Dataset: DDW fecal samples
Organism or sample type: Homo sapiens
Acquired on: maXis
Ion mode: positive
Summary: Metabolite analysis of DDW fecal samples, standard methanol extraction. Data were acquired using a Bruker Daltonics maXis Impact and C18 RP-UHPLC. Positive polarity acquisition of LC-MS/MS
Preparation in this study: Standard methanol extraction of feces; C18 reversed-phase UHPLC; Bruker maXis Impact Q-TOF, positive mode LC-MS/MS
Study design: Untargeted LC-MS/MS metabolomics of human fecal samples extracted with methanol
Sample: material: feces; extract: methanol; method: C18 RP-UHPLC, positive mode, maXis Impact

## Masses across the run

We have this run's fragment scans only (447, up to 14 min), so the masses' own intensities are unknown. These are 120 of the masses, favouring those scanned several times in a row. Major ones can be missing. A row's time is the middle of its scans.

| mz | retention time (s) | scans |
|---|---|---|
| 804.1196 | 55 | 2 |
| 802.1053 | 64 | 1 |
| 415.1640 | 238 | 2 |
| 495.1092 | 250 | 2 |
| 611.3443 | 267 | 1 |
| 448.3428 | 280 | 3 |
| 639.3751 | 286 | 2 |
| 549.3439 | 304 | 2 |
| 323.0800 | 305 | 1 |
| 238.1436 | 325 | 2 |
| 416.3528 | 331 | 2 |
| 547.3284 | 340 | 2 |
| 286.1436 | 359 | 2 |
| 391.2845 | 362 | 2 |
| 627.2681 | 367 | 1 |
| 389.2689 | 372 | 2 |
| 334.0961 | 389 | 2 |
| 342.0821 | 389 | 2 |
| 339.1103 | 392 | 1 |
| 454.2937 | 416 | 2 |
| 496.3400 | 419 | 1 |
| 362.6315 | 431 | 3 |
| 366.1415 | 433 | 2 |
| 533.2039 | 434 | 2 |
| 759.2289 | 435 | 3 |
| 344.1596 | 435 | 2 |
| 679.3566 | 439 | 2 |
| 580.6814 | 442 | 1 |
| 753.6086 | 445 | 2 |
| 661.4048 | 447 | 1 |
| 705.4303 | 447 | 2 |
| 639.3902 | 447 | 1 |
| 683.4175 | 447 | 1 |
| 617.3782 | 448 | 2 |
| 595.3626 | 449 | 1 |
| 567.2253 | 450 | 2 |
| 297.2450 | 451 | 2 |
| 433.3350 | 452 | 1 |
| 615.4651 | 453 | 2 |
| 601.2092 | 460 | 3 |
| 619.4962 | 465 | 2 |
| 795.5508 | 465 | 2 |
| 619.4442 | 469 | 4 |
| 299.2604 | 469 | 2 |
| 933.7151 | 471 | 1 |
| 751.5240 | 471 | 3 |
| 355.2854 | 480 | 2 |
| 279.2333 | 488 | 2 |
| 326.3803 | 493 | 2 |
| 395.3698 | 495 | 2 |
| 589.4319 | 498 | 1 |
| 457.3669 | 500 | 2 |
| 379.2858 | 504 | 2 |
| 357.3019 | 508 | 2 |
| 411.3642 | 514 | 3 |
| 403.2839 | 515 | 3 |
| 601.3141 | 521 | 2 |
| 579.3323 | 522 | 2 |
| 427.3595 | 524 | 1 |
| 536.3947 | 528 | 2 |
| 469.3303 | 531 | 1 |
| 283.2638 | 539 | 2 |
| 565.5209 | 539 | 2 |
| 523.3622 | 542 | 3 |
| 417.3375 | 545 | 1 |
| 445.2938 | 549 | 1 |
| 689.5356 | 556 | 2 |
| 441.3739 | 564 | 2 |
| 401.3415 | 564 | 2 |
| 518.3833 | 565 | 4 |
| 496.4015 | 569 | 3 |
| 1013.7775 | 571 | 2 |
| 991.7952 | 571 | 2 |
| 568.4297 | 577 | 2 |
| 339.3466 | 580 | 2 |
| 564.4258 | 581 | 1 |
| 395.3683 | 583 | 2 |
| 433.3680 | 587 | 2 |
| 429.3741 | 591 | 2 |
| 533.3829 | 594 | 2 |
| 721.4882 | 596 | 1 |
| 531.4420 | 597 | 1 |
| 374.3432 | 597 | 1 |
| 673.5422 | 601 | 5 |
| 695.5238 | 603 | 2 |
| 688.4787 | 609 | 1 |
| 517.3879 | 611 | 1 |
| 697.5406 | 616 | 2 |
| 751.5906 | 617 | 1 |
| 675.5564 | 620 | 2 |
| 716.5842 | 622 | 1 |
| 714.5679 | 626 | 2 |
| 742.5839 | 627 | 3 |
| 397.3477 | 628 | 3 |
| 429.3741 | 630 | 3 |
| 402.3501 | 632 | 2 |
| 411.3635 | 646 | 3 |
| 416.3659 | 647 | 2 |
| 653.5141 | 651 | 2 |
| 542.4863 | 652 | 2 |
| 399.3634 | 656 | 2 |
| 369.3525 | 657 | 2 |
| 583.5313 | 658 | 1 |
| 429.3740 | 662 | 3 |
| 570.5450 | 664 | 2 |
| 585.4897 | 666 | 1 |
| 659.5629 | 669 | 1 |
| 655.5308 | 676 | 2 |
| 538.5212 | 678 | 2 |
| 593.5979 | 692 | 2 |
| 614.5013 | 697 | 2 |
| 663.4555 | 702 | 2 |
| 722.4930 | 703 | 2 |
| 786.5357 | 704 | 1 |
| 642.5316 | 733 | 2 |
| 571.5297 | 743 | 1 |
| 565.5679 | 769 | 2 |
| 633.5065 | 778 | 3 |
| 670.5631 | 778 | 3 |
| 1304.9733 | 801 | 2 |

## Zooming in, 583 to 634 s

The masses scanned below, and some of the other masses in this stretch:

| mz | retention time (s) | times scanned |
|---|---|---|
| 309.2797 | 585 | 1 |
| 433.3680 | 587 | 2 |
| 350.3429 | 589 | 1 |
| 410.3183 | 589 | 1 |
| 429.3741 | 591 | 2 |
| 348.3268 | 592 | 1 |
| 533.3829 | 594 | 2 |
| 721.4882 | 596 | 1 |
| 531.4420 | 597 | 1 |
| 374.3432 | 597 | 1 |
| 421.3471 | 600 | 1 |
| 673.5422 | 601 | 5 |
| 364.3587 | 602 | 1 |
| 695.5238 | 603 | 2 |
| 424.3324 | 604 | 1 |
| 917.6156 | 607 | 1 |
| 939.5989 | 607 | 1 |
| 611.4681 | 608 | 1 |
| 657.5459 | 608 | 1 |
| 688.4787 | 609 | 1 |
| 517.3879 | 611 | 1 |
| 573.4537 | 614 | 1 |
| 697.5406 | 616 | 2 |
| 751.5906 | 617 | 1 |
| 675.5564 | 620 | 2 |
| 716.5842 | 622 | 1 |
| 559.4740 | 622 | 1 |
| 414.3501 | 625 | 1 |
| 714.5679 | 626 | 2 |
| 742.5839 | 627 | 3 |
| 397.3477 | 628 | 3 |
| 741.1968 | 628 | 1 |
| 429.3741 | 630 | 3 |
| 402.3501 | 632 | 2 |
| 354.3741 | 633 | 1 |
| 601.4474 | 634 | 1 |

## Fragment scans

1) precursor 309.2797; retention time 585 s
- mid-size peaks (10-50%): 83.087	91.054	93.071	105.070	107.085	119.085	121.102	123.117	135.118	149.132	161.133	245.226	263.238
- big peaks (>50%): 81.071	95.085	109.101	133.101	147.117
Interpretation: Ion C20H37O2+, likely [M+H]+ of C20H36O2; structure open. A better scan would help confirm this. Confidence 0.88.
Peaks: 263.238 = C18H31O+ loss of C2H6O | 245.226 = C18H29+ | 161.133 = C12H17+ | 149.132 = C11H17+ | 147.117 = C11H15+ | 135.118 = C10H15+ | 133.101 = C10H13+ | 123.117 = C9H15+ | 121.102 = C9H13+ | 119.085 = C9H11+ | 109.101 = C8H13+ | 107.085 = C8H11+ | 105.070 = C8H9+ | 95.085 = C7H11+ | 93.071 = C7H9+ | 91.054 = C7H7+ | 83.087 = C6H11+ | 81.071 = C6H9+

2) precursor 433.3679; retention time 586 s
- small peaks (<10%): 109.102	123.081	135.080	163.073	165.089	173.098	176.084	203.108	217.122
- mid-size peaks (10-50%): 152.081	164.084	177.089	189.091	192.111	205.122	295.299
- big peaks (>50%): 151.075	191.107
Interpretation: Tentative composition C28H49O3+. Confidence 0.62. Likely class: Prenol lipids.
Peaks: 295.299 = C20H39O+ | 205.122 = C13H17O2+ | 203.108 = C13H15O2+ | 191.107 = C12H15O2+ | 189.091 = C12H13O2+ | 151.075 = C9H11O2+ | 135.080 = C9H11O+ | 123.081 = C8H11O+
Structure candidates for C28H48O3 [M+H]+, most likely first: 13'-Hydroxy-gamma-tocopherol, Cc1c(O)cc2c(c1C)OC(C)(CCCC(C)CCCC(C)CCCC(C)CO)CC2, p=0.10 | Cc1c(O)cc2c(c1C)OC(C)(CCCC(C)CCCC(C)CCCC(C)C)C(O)C2 (in silico), p=0.03 | Cc1cc(O)c(C)c2c1OC(C)(CCCC(C)CCCC(C)CCCC(C)CO)CC2 (in silico), p=0.03 | none of these, p=0.84

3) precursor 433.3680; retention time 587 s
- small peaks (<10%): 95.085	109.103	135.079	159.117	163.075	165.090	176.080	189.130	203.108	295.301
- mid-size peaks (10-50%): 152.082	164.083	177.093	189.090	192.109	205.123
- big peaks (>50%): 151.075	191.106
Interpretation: Tentative composition C28H49O3+. Confidence 0.62. Likely class: Prenol lipids.
Peaks: 295.301 = C20H39O+ | 205.123 = C13H17O2+ | 203.108 = C13H15O2+ | 191.106 = C12H15O2+ | 189.090 = C12H13O2+ | 177.093 = C11H13O2+ | 165.090 = C10H13O2+ | 163.075 = C10H11O2+ | 151.075 = C9H11O2+ | 95.085 = C7H11+
Structure candidates for C28H48O3 [M+H]+, most likely first: 13'-Hydroxy-gamma-tocopherol, Cc1c(O)cc2c(c1C)OC(C)(CCCC(C)CCCC(C)CCCC(C)CO)CC2, p=0.10 | Cc1c(O)cc2c(c1C)OC(C)(CCCC(C)CCCC(C)CCCC(C)C)C(O)C2 (in silico), p=0.03 | Cc1cc(O)c(C)c2c1OC(C)(CCCC(C)CCCC(C)CCCC(C)CO)CC2 (in silico), p=0.03 | none of these, p=0.84

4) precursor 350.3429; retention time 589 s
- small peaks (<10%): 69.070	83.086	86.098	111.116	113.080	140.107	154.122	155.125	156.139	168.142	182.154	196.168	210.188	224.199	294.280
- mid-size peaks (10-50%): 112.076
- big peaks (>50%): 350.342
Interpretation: A weak lead: FA 18:1 amide of piperidine, C23H43NO, [M+H]+. Confidence 0.61.
Peaks: 350.342 = C23H44NO+ precursor | 294.280 = C19H36NO+ loss of C4H8 | 182.154 = C11H20NO+ | 156.139 = C9H18NO+ | 154.122 = C9H16NO+ | 140.107 = C8H14NO+ | 112.076 = C6H10NO+ | 111.116 = C8H15+ | 86.098 = C5H12N+ | 83.086 = C6H11+ | 69.070 = C5H9+

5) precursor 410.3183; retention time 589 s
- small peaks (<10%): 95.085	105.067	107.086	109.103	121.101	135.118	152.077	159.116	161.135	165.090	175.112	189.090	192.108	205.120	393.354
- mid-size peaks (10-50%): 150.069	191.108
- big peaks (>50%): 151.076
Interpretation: Low-mass fragments fit 135.118 C10H15+, 107.086 C8H11+, 95.085 C7H11+.

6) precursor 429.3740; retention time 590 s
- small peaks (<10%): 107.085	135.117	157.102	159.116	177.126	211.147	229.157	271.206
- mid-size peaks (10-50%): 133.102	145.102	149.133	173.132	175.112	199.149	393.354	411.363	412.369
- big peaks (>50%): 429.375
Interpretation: Ion C29H49O2+, likely [M+H]+ of C29H48O2; structure open. Confidence 0.78.
Peaks: 429.375 = C29H49O2+ precursor | 411.363 = C29H47O+ loss of H2O | 393.354 = C29H45+ loss of 2 H2O | 271.206 = C19H27O+ | 229.157 = C16H21O+ | 211.147 = C16H19+ | 199.149 = C15H19+ | 177.126 = C12H17O+ | 175.112 = C12H15O+ | 173.132 = C13H17+ | 159.116 = C12H15+ | 157.102 = C12H13+ | 149.133 = C11H17+ | 145.102 = C11H13+ | 135.117 = C10H15+ | 133.102 = C10H13+ | 107.085 = C8H11+
Structure candidates for C29H48O2 [M+H]+, most likely first: CCC(CCC(C)C1CCC2C3C(=O)C=C4CC(O)CCC4(C)C3CCC12C)C(C)C, p=0.12 | CCC(CCC(C)C1CCC2C3C(C=O)=C4CC(O)CCC4(C)C3CCC12C)C(C)C, p=0.08 | Stigmastane-3,6-dione, CCC(CCC(C)C1CCC2C3CC(=O)C4CC(=O)CCC4(C)C3CCC12C)C(C)C, p=0.04 | none of these, p=0.76

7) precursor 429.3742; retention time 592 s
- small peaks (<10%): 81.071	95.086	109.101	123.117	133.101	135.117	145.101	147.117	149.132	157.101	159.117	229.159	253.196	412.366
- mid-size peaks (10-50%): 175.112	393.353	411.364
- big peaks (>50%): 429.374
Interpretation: [M+H]+ of C29H48O2; a weak lead is CCC(CCC(C)C1CCC2C3C(=O)C=C4CC(O)CCC4(C)C3CCC12C)C(C)C or something close to it. Confidence 0.51.
Peaks: 429.374 = C29H49O2+ precursor | 411.364 = C29H47O+ loss of H2O | 393.353 = C29H45+ loss of 2 H2O | 229.159 = C16H21O+ | 175.112 = C12H15O+ | 159.117 = C12H15+ | 157.101 = C12H13+ | 149.132 = C11H17+ | 147.117 = C11H15+ | 145.101 = C11H13+ | 135.117 = C10H15+ | 133.101 = C10H13+ | 123.117 = C9H15+ | 109.101 = C8H13+ | 95.086 = C7H11+ | 81.071 = C6H9+
Structure candidates for C29H48O2 [M+H]+, most likely first: CCC(CCC(C)C1CCC2C3C(=O)C=C4CC(O)CCC4(C)C3CCC12C)C(C)C, p=0.24 | 6alpha-hydroxystigmast-4-en-3-one, CCC(CCC(C)C1CCC2C3CC(O)C4=CC(=O)CCC4(C)C3CCC12C)C(C)C, p=0.10 | CCC(CCC(C)C1CCC2C3C(C=O)=C4CC(O)CCC4(C)C3CCC12C)C(C)C, p=0.05 | none of these, p=0.61

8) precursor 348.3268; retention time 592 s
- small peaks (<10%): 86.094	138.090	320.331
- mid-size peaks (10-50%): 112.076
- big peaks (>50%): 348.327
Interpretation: The ion is C23H42NO+. Confidence 0.97.
Peaks: 348.327 = C23H42NO+ precursor | 320.331 = C22H42N+ loss of CO | 112.076 = C6H10NO+

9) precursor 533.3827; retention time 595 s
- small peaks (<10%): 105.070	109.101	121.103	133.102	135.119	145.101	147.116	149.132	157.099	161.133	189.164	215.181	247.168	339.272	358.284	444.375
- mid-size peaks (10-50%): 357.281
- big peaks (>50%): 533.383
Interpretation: Low-mass fragments fit 161.133 C12H17+, 133.102 C10H13+, 109.101 C8H13+, 105.070 C8H9+.

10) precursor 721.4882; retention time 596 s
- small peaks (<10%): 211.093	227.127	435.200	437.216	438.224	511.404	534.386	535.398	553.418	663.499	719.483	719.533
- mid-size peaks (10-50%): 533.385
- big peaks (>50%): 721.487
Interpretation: Tentative composition C39H70NaO10+.
Peaks: 511.404 = C30H55O6+ | 437.216 = C21H34NaO8+ | 435.200 = C21H32NaO8+ | 211.093 = C9H16NaO4+

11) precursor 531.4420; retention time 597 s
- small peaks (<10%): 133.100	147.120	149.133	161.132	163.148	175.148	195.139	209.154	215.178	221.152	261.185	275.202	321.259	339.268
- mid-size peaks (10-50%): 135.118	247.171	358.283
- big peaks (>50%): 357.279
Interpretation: The ion is C34H59O4+. Confidence 0.95. Likely class: Steroids and steroid derivatives.
Peaks: 357.279 = C24H37O2+ | 275.202 = C18H27O2+ | 261.185 = C17H25O2+ | 247.171 = C16H23O2+ | 215.178 = C16H23+ | 209.154 = C13H21O2+ | 195.139 = C12H19O2+ | 175.148 = C13H19+ | 163.148 = C12H19+ | 161.132 = C12H17+ | 149.133 = C11H17+ | 135.118 = C10H15+

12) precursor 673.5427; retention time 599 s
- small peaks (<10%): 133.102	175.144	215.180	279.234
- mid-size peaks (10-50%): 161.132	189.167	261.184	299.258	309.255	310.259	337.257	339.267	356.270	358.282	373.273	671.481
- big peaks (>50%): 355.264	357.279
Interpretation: [M+H]+ of C42H72O6; probably CCCCCCCCC=CCCCCCCCC(=O)OC1CCC2(C)C(C1)CC(O)C1C2CC(O)C2(C)C(C(C)CCC(=O)O)CCC12 or a near isomer. Confidence 0.78. Likely class: Steroids and steroid derivatives.
Peaks: 373.273 = C24H37O3+ | 357.279 = C24H37O2+ | 355.264 = C24H35O2+ | 339.267 = C24H35O+ | 337.257 = C17H37O6+ | 299.258 = C18H35O3+ | 279.234 = C18H31O2+ | 261.184 = C17H25O2+ | 215.180 = C16H23+ | 161.132 = C12H17+ | 133.102 = C10H13+
Structure candidates for C42H72O6 [M+H]+, most likely first: CCCCCCCCC=CCCCCCCCC(=O)OC1CCC2(C)C(C1)CC(O)C1C2CC(O)C2(C)C(C(C)CCC(=O)O)CCC12, p=0.08 | CCCCCCC(O)CC=CCCCCCCCC(=O)OC1CCC2(C)C(CCC3C2CC(O)C2(C)C(C(C)CCC(=O)O)CCC32)C1 (in silico), p=0.03 | none of these, p=0.89

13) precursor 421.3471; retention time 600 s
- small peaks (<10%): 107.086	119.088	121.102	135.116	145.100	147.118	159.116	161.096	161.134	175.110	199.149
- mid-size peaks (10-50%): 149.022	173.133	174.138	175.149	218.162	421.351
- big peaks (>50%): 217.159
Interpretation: The ion is C30H45O+. Confidence 0.98.
Peaks: 421.351 = C30H45O+ precursor | 217.159 = C15H21O+ | 199.149 = C15H19+ | 175.149 = C13H19+ | 173.133 = C13H17+ | 161.134 = C12H17+ | 161.096 = C11H13O+ | 159.116 = C12H15+ | 147.118 = C11H15+ | 135.116 = C10H15+ | 121.102 = C9H13+ | 107.086 = C8H11+

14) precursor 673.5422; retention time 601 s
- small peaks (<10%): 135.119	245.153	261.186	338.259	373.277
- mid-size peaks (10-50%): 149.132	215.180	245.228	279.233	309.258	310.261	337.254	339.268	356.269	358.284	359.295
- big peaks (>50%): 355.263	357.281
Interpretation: [M+H]+ of C42H72O6; probably CCCCCCCCC=CCCCCCCCC(=O)OC1CCC2(C)C(C1)CC(O)C1C2CC(O)C2(C)C(C(C)CCC(=O)O)CCC12 or a near isomer. Confidence 0.79.
Peaks: 373.277 = C24H37O3+ | 359.295 = C24H39O2+ | 357.281 = C24H37O2+ | 355.263 = C24H35O2+ | 339.268 = C24H35O+ | 337.254 = C24H33O+ | 309.258 = C23H33+ | 279.233 = C18H31O2+ | 261.186 = C17H25O2+ | 245.228 = C18H29+ | 245.153 = C16H21O2+ | 215.180 = C16H23+ | 149.132 = C11H17+
Structure candidates for C42H72O6 [M+H]+, most likely first: CCCCCCCCC=CCCCCCCCC(=O)OC1CCC2(C)C(C1)CC(O)C1C2CC(O)C2(C)C(C(C)CCC(=O)O)CCC12, p=0.08 | CCCCCCC(O)CC=CCCCCCCCC(=O)OC1CCC2(C)C(CCC3C2CC(O)C2(C)C(C(C)CCC(=O)O)CCC32)C1 (in silico), p=0.03 | none of these, p=0.89

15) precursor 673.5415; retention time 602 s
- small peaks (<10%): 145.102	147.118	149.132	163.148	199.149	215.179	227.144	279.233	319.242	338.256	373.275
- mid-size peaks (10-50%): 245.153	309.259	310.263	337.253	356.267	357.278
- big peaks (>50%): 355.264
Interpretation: Ion C42H73O6+, likely [M+H]+ of C42H72O6; structure open. Confidence 0.96. Likely class: Steroids and steroid derivatives.
Peaks: 373.275 = C24H37O3+ | 357.278 = C24H37O2+ | 355.264 = C24H35O2+ | 337.253 = C24H33O+ | 319.242 = C24H31+ | 309.259 = C23H33+ | 279.233 = C18H31O2+ | 245.153 = C16H21O2+ | 227.144 = C16H19O+ | 215.179 = C16H23+ | 163.148 = C12H19+ | 149.132 = C11H17+ | 147.118 = C11H15+ | 145.102 = C11H13+
Structure candidates for C42H72O6 [M+H]+, most likely first: CCCCCCC(O)CCCCCCCCCCC(=O)OC1CCC2(C)C(CCC3C2CC(=O)C2(C)C(C(C)CCC(=O)O)CCC32)C1 (in silico), p=0.09 | CCCCCCCCC=CCCCCCCCC(=O)OC1CCC2(C)C(C1)CC(O)C1C2CC(O)C2(C)C(C(C)CCC(=O)O)CCC12, p=0.07 | none of these, p=0.84

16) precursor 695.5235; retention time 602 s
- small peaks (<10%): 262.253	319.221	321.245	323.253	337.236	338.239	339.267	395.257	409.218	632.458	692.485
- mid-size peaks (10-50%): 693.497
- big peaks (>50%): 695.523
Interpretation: Comes out with scan 12, and together they fit one molecule, C42H72O6, as [M+H]+ there and [M+Na]+ here. That would make the ion C42H72NaO6+.

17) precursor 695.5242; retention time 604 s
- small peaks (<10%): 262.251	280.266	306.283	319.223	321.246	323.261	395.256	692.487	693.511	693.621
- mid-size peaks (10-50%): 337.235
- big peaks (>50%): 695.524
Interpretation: Elutes with scan 12, and the two masses fit one molecule, C42H72O6, as [M+H]+ there and [M+Na]+ here. That would make the ion C42H72NaO6+.

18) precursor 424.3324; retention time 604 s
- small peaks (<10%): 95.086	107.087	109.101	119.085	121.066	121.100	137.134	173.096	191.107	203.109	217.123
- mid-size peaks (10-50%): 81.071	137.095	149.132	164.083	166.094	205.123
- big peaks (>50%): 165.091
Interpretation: Precursor ion composition C29H44O2+; no structure assigned.
Peaks: 217.123 = C14H17O2+ | 205.123 = C13H17O2+ | 203.109 = C13H15O2+ | 191.107 = C12H15O2+ | 173.096 = C12H13O+ | 165.091 = C10H13O2+ | 149.132 = C11H17+ | 137.134 = C10H17+ | 121.100 = C9H13+ | 121.066 = C8H9O+ | 119.085 = C9H11+ | 109.101 = C8H13+ | 95.086 = C7H11+ | 81.071 = C6H9+

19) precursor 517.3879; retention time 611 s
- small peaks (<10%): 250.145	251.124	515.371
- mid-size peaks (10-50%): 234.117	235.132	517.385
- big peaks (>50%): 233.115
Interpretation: Ion C30H54NaO5+, likely [M+Na]+ of C30H54O5; structure open. Confidence 0.88.
Peaks: 517.385 = C30H54NaO5+ precursor | 251.124 = C12H20NaO4+ | 233.115 = C12H18NaO3+

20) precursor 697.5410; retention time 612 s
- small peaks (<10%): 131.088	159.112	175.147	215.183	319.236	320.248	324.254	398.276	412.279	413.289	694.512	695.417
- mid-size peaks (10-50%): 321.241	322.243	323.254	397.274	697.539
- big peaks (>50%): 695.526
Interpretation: Tentative composition C42H74NaO6+. This ion alone may not settle the call.

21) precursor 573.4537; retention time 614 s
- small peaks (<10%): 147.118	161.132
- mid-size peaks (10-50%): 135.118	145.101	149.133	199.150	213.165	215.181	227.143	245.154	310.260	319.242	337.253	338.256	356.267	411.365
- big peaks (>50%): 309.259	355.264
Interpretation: Ion C36H61O5+, likely [M+H]+ of C36H60O5; structure open. Confidence 0.90. Likely class: Steroids and steroid derivatives.
Peaks: 411.365 = C29H47O+ | 355.264 = C24H35O2+ | 309.259 = C23H33+ | 245.154 = C16H21O2+ | 227.143 = C16H19O+ | 215.181 = C16H23+ | 213.165 = C16H21+ | 199.150 = C15H19+ | 161.132 = C12H17+ | 149.133 = C11H17+ | 147.118 = C11H15+ | 145.101 = C11H13+ | 135.118 = C10H15+
Structure candidates for C36H60O5 [M+H]+, most likely first: CCCCCCCCCCCC(=O)OC1CCC2(C)C(CCC3C2CC(=O)C2(C)C(C(C)CCC(=O)O)CCC32)C1 (in silico), p=0.09 | CCCCCCCCCCCC(=O)OC(=O)CCC(C)C1CCC2C3CCC4CC(O)CCC4(C)C3CC(=O)C12C (in silico), p=0.04 | none of these, p=0.87

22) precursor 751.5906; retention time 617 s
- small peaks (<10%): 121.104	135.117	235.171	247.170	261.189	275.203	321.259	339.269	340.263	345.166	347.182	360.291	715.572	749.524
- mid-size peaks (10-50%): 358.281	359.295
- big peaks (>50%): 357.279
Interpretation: Ion C48H79O6+, likely [M+H]+ of C48H78O6; structure open. Confidence 0.78.
Peaks: 359.295 = C24H39O2+ | 357.279 = C24H37O2+ | 347.182 = C27H23+ | 339.269 = C24H35O+ | 275.203 = C18H27O2+ | 235.171 = C15H23O2+
Structure candidates for C48H78O6 [M+H]+, most likely first: CC(CCC(=O)O)C1CCC2C3CCC4CC(OC(=O)CCC(C)C5CCC6C7CC(O)C8CC(O)CCC8(C)C7CCC56C)CCC4(C)C3CCC12C, p=0.12 | CC(CCC(=O)OC1CCC2(C)C(CCC3C2CC(O)C2(C)C(C(C)CCC(=O)O)CCC32)C1)C1CCC2C3CCC4CC(O)CCC4(C)C3CCC12C, p=0.09 | CC(CCC(=O)O)C1CCC2C3CCC4CC(OC(=O)CCC(C)C5CCC6C7CCC8CC(O)CCC8(C)C7CC(O)C56C)CCC4(C)C3CCC12C, p=0.08 | CC(CCC(=O)OC1CCC2(C)C(C1)CC(O)C1C2CCC2(C)C(C(C)CCC(=O)O)CCC12)C1CCC2C3CCC4CC(O)CCC4(C)C3CCC12C (in silico), p=0.06 | CC(CCC(=O)O)C1CCC2C3CCC4CC(OC(=O)CCC(C)C5CCC6C7C(O)CC8CC(O)CCC8(C)C7CCC56C)CCC4(C)C3CCC12C, p=0.05 | none of these, p=0.60

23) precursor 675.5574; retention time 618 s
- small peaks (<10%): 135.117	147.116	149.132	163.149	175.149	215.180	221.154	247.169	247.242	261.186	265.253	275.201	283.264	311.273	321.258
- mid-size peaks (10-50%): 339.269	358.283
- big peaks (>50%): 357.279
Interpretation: The ion is C42H75O6+. Confidence 0.90. Likely class: Steroids and steroid derivatives.
Peaks: 357.279 = C24H37O2+ | 339.269 = C24H35O+ | 321.258 = C24H33+ | 311.273 = C23H35+ | 283.264 = C18H35O2+ | 275.201 = C18H27O2+ | 265.253 = C18H33O+ | 261.186 = C17H25O2+ | 247.242 = C18H31+ | 247.169 = C16H23O2+ | 221.154 = C14H21O2+ | 215.180 = C16H23+ | 175.149 = C13H19+ | 163.149 = C12H19+ | 149.132 = C11H17+ | 147.116 = C11H15+ | 135.117 = C10H15+

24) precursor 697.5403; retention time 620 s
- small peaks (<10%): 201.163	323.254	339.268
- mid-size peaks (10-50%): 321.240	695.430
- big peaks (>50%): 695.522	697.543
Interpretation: Tentative composition C42H74NaO6+.

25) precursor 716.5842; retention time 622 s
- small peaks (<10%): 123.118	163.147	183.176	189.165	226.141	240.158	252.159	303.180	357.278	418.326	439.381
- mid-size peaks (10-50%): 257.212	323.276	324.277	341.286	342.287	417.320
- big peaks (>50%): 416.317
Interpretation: Ion C44H78NO6+, likely [M+H]+ of C44H77NO6; structure open. Confidence 0.87. Likely class: Steroids and steroid derivatives.
Peaks: 439.381 = C27H51O4+ | 416.317 = C26H42NO3+ | 357.278 = C24H37O2+ | 341.286 = C24H37O+ | 323.276 = C24H35+ | 257.212 = C15H29O3+ | 252.159 = C14H22NO3+ | 240.158 = C13H22NO3+ | 189.165 = C14H21+ | 183.176 = C12H23O+ | 163.147 = C12H19+
Structure candidates for C44H77NO6 [M+H]+, most likely first: CCCCCCC(O)CCCCCCCCCCC(=O)OC1CCC2(C)C(CCC3C2CCC2(C)C(C(C)CCC(=O)NCC(=O)O)CCC32)C1 (in silico), p=0.17 | none of these, p=0.83

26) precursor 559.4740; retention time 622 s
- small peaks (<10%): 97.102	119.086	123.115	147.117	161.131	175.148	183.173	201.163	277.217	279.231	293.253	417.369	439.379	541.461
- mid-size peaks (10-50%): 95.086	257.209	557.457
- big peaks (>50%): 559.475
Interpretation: Tentative composition C36H63O4+. Confidence 0.86.
Peaks: 559.475 = C36H63O4+ precursor | 541.461 = C36H61O3+ loss of H2O | 439.379 = C27H51O4+ | 279.231 = C18H31O2+ | 277.217 = C18H29O2+ | 257.209 = C15H29O3+ | 201.163 = C15H21+ | 183.173 = C12H23O+ | 175.148 = C13H19+ | 147.117 = C11H15+ | 119.086 = C9H11+ | 97.102 = C7H13+ | 95.086 = C7H11+

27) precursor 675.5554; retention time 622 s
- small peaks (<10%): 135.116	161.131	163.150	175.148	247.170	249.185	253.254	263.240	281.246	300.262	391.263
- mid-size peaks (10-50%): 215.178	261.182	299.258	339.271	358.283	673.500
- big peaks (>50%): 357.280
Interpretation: Ion C42H75O6+, likely [M+H]+ of C42H74O6; structure open. A better scan would help confirm this. Confidence 0.83.
Peaks: 357.280 = C24H37O2+ | 339.271 = C24H35O+ | 299.258 = C18H35O3+ | 281.246 = C18H33O2+ | 253.254 = C17H33O+ | 249.185 = C16H25O2+ | 247.170 = C16H23O2+ | 175.148 = C13H19+ | 163.150 = C12H19+ | 135.116 = C10H15+
Structure candidates for C42H74O6 [M+H]+, most likely first: CCCCCCC(O)CCCCCCCCCCC(=O)OC1CCC2(C)C(CCC3C2CC(O)C2(C)C(C(C)CCC(=O)O)CCC32)C1 (in silico), p=0.07 | CCCCCCC(O)CCCCCCCCCCC(=O)OC1CCC2(C)C(C1)CC(O)C1C2CCC2(C)C(C(C)CCC(=O)O)CCC12 (in silico), p=0.05 | none of these, p=0.88

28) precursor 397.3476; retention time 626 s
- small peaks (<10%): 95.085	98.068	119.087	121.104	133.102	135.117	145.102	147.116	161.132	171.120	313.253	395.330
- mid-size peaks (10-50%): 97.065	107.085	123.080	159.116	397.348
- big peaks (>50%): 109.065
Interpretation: Ion C28H45O+, likely [M+H]+ of C28H44O; structure open. Confidence 0.92. Likely class: Steroids and steroid derivatives.
Peaks: 397.348 = C28H45O+ precursor | 313.253 = C22H33O+ loss of C6H12 | 161.132 = C12H17+ | 159.116 = C12H15+ | 147.116 = C11H15+ | 145.102 = C11H13+ | 135.117 = C10H15+ | 133.102 = C10H13+ | 123.080 = C8H11O+ | 119.087 = C9H11+ | 109.065 = C7H9O+ | 107.085 = C8H11+ | 97.065 = C6H9O+ | 95.085 = C7H11+

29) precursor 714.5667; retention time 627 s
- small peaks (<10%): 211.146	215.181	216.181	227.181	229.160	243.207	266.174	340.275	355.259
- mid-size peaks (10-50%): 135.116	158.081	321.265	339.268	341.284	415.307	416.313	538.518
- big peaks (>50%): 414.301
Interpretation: Ion C44H76NO6+, likely [M+H]+ of C44H75NO6; structure open. Confidence 0.89. Likely class: Steroids and steroid derivatives.
Peaks: 538.518 = C34H68NO3+ | 414.301 = C26H40NO3+ | 341.284 = C24H37O+ | 339.268 = C24H35O+ | 321.265 = C17H37O5+ | 266.174 = C15H24NO3+ | 229.160 = C16H21O+ | 227.181 = C17H23+ | 215.181 = C16H23+ | 158.081 = C7H12NO3+ | 135.116 = C10H15+
Structure candidates for C44H75NO6 [M+H]+, most likely first: CCCCCCCCC=CCCCCCCCC(=O)OC1CCC2(C)C(CCC3C2CC(O)C2(C)C(C(C)CCC(=O)NCC(=O)O)CCC32)C1 (in silico), p=0.14 | none of these, p=0.86

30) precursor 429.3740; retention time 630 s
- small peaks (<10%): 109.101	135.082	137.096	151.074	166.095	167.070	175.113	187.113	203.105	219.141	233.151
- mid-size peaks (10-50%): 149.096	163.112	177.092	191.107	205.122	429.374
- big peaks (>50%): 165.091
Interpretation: The ion is C29H49O2+. Confidence 0.99. Likely class: Prenol lipids.
Peaks: 429.374 = C29H49O2+ precursor | 205.122 = C13H17O2+ | 203.105 = C13H15O2+ | 191.107 = C12H15O2+ | 177.092 = C11H13O2+ | 175.113 = C12H15O+ | 165.091 = C10H13O2+ | 163.112 = C11H15O+ | 149.096 = C10H13O+ | 137.096 = C9H13O+ | 109.101 = C8H13+
Structure candidates, most likely first: Cc1c(C)c2c(c(C)c1O)C=CC(C)(CCCC(C)CCCC(C)CCCC(C)C)O2 as [M+H]+, p=0.12 | Tocopherylquinone, CC1=C(C)C(=O)C(CCC(C)(O)CCCC(C)CCCC(C)CCCC(C)C)=C(C)C1=O as [M+H-H2O]+, p=0.09 | Cc1c(C)c2c(c(C)c1O)CCC(C)(CCCC(C)CCCC(C)CCCC(C)(C)O)O2 as [M+H-H2O]+, p=0.04 | 13-hydroxy-alpha-tocopherol, Cc1c(C)c2c(c(C)c1O)CCC(C)(CCCC(C)CCCC(C)CCCC(C)CO)O2 as [M+H-H2O]+, p=0.03 | none of these, p=0.72

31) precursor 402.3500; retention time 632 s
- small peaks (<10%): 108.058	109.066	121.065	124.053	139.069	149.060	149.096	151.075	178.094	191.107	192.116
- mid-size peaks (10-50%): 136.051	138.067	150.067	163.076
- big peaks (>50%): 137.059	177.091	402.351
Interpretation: Tentative formulas, best first: C25H44N3O+ 0.18.

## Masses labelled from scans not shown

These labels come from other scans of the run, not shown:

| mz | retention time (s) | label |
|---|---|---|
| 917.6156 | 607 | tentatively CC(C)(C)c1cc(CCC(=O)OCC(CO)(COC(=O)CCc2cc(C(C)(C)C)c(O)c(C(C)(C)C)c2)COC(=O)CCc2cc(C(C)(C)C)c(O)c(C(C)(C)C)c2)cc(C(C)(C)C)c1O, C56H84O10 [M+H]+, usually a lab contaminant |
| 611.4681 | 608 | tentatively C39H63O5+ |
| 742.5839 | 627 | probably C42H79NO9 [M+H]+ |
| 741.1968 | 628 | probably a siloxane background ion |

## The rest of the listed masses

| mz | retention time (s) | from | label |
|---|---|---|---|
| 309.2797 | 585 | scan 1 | probably C20H36O2 [M+H]+ |
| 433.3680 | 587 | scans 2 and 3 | tentatively C28H49O3+ |
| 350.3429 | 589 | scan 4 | tentatively FA 18:1 amide of piperidine, C23H43NO [M+H]+ |
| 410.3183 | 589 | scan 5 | unassigned |
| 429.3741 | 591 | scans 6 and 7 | tentatively CCC(CCC(C)C1CCC2C3C(=O)C=C4CC(O)CCC4(C)C3CCC12C)C(C)C or an isomer, C29H48O2 [M+H]+ |
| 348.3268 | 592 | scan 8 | C23H42NO+ |
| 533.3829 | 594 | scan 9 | unassigned |
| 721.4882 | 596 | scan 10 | tentatively C39H70NaO10+ |
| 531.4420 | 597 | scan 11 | C34H59O4+ |
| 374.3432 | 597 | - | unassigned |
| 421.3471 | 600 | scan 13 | C30H45O+ |
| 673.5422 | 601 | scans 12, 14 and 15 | likely CCCCCCCCC=CCCCCCCCC(=O)OC1CCC2(C)C(C1)CC(O)C1C2CC(O)C2(C)C(C(C)CCC(=O)O)CCC12 or an isomer, C42H72O6 [M+H]+ |
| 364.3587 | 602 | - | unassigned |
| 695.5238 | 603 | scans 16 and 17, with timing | probably [M+Na]+ of the molecule that gives 673.5422 (C42H72O6) |
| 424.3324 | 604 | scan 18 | C29H44O2+ |
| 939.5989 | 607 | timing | probably [M+Na]+ of the molecule that gives 917.6156 (C56H84O10), usually a lab contaminant |
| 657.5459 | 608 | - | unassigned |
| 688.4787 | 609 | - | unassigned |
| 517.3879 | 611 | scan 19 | probably C30H54O5 [M+Na]+ |
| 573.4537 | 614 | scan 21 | probably C36H60O5 [M+H]+ |
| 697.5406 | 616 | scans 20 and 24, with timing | probably [M+Na]+ of the molecule that gives 675.5564 (C42H74O6) |
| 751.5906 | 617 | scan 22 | probably C48H78O6 [M+H]+ |
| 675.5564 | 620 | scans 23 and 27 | probably C42H74O6 [M+H]+ |
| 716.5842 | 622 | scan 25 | probably C44H77NO6 [M+H]+ |
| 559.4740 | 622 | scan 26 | tentatively C36H63O4+ |
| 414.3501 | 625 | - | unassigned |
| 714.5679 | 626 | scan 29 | probably C44H75NO6 [M+H]+ |
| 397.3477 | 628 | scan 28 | probably C28H44O [M+H]+ |
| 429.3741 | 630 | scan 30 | C29H49O2+ |
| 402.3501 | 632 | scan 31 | unassigned |
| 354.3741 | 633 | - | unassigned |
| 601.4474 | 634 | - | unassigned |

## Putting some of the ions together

- At 601 s, 2 masses probably come from one molecule, likely CCCCCCCCC=CCCCCCCCC(=O)OC1CCC2(C)C(C1)CC(O)C1C2CC(O)C2(C)C(C(C)CCC(=O)O)CCC12 or an isomer (C42H72O6): 673.5422 [M+H]+ and 695.5238 [M+Na]+.
- At 607 s, 2 masses probably come from one molecule, tentatively CC(C)(C)c1cc(CCC(=O)OCC(CO)(COC(=O)CCc2cc(C(C)(C)C)c(O)c(C(C)(C)C)c2)COC(=O)CCc2cc(C(C)(C)C)c(O)c(C(C)(C)C)c2)cc(C(C)(C)C)c1O (C56H84O10), usually a lab contaminant: 917.6156 [M+H]+ and 939.5989 [M+Na]+.
- At 620 s, 2 masses probably come from one molecule, C42H74O6: 675.5564 [M+H]+ and 697.5406 [M+Na]+.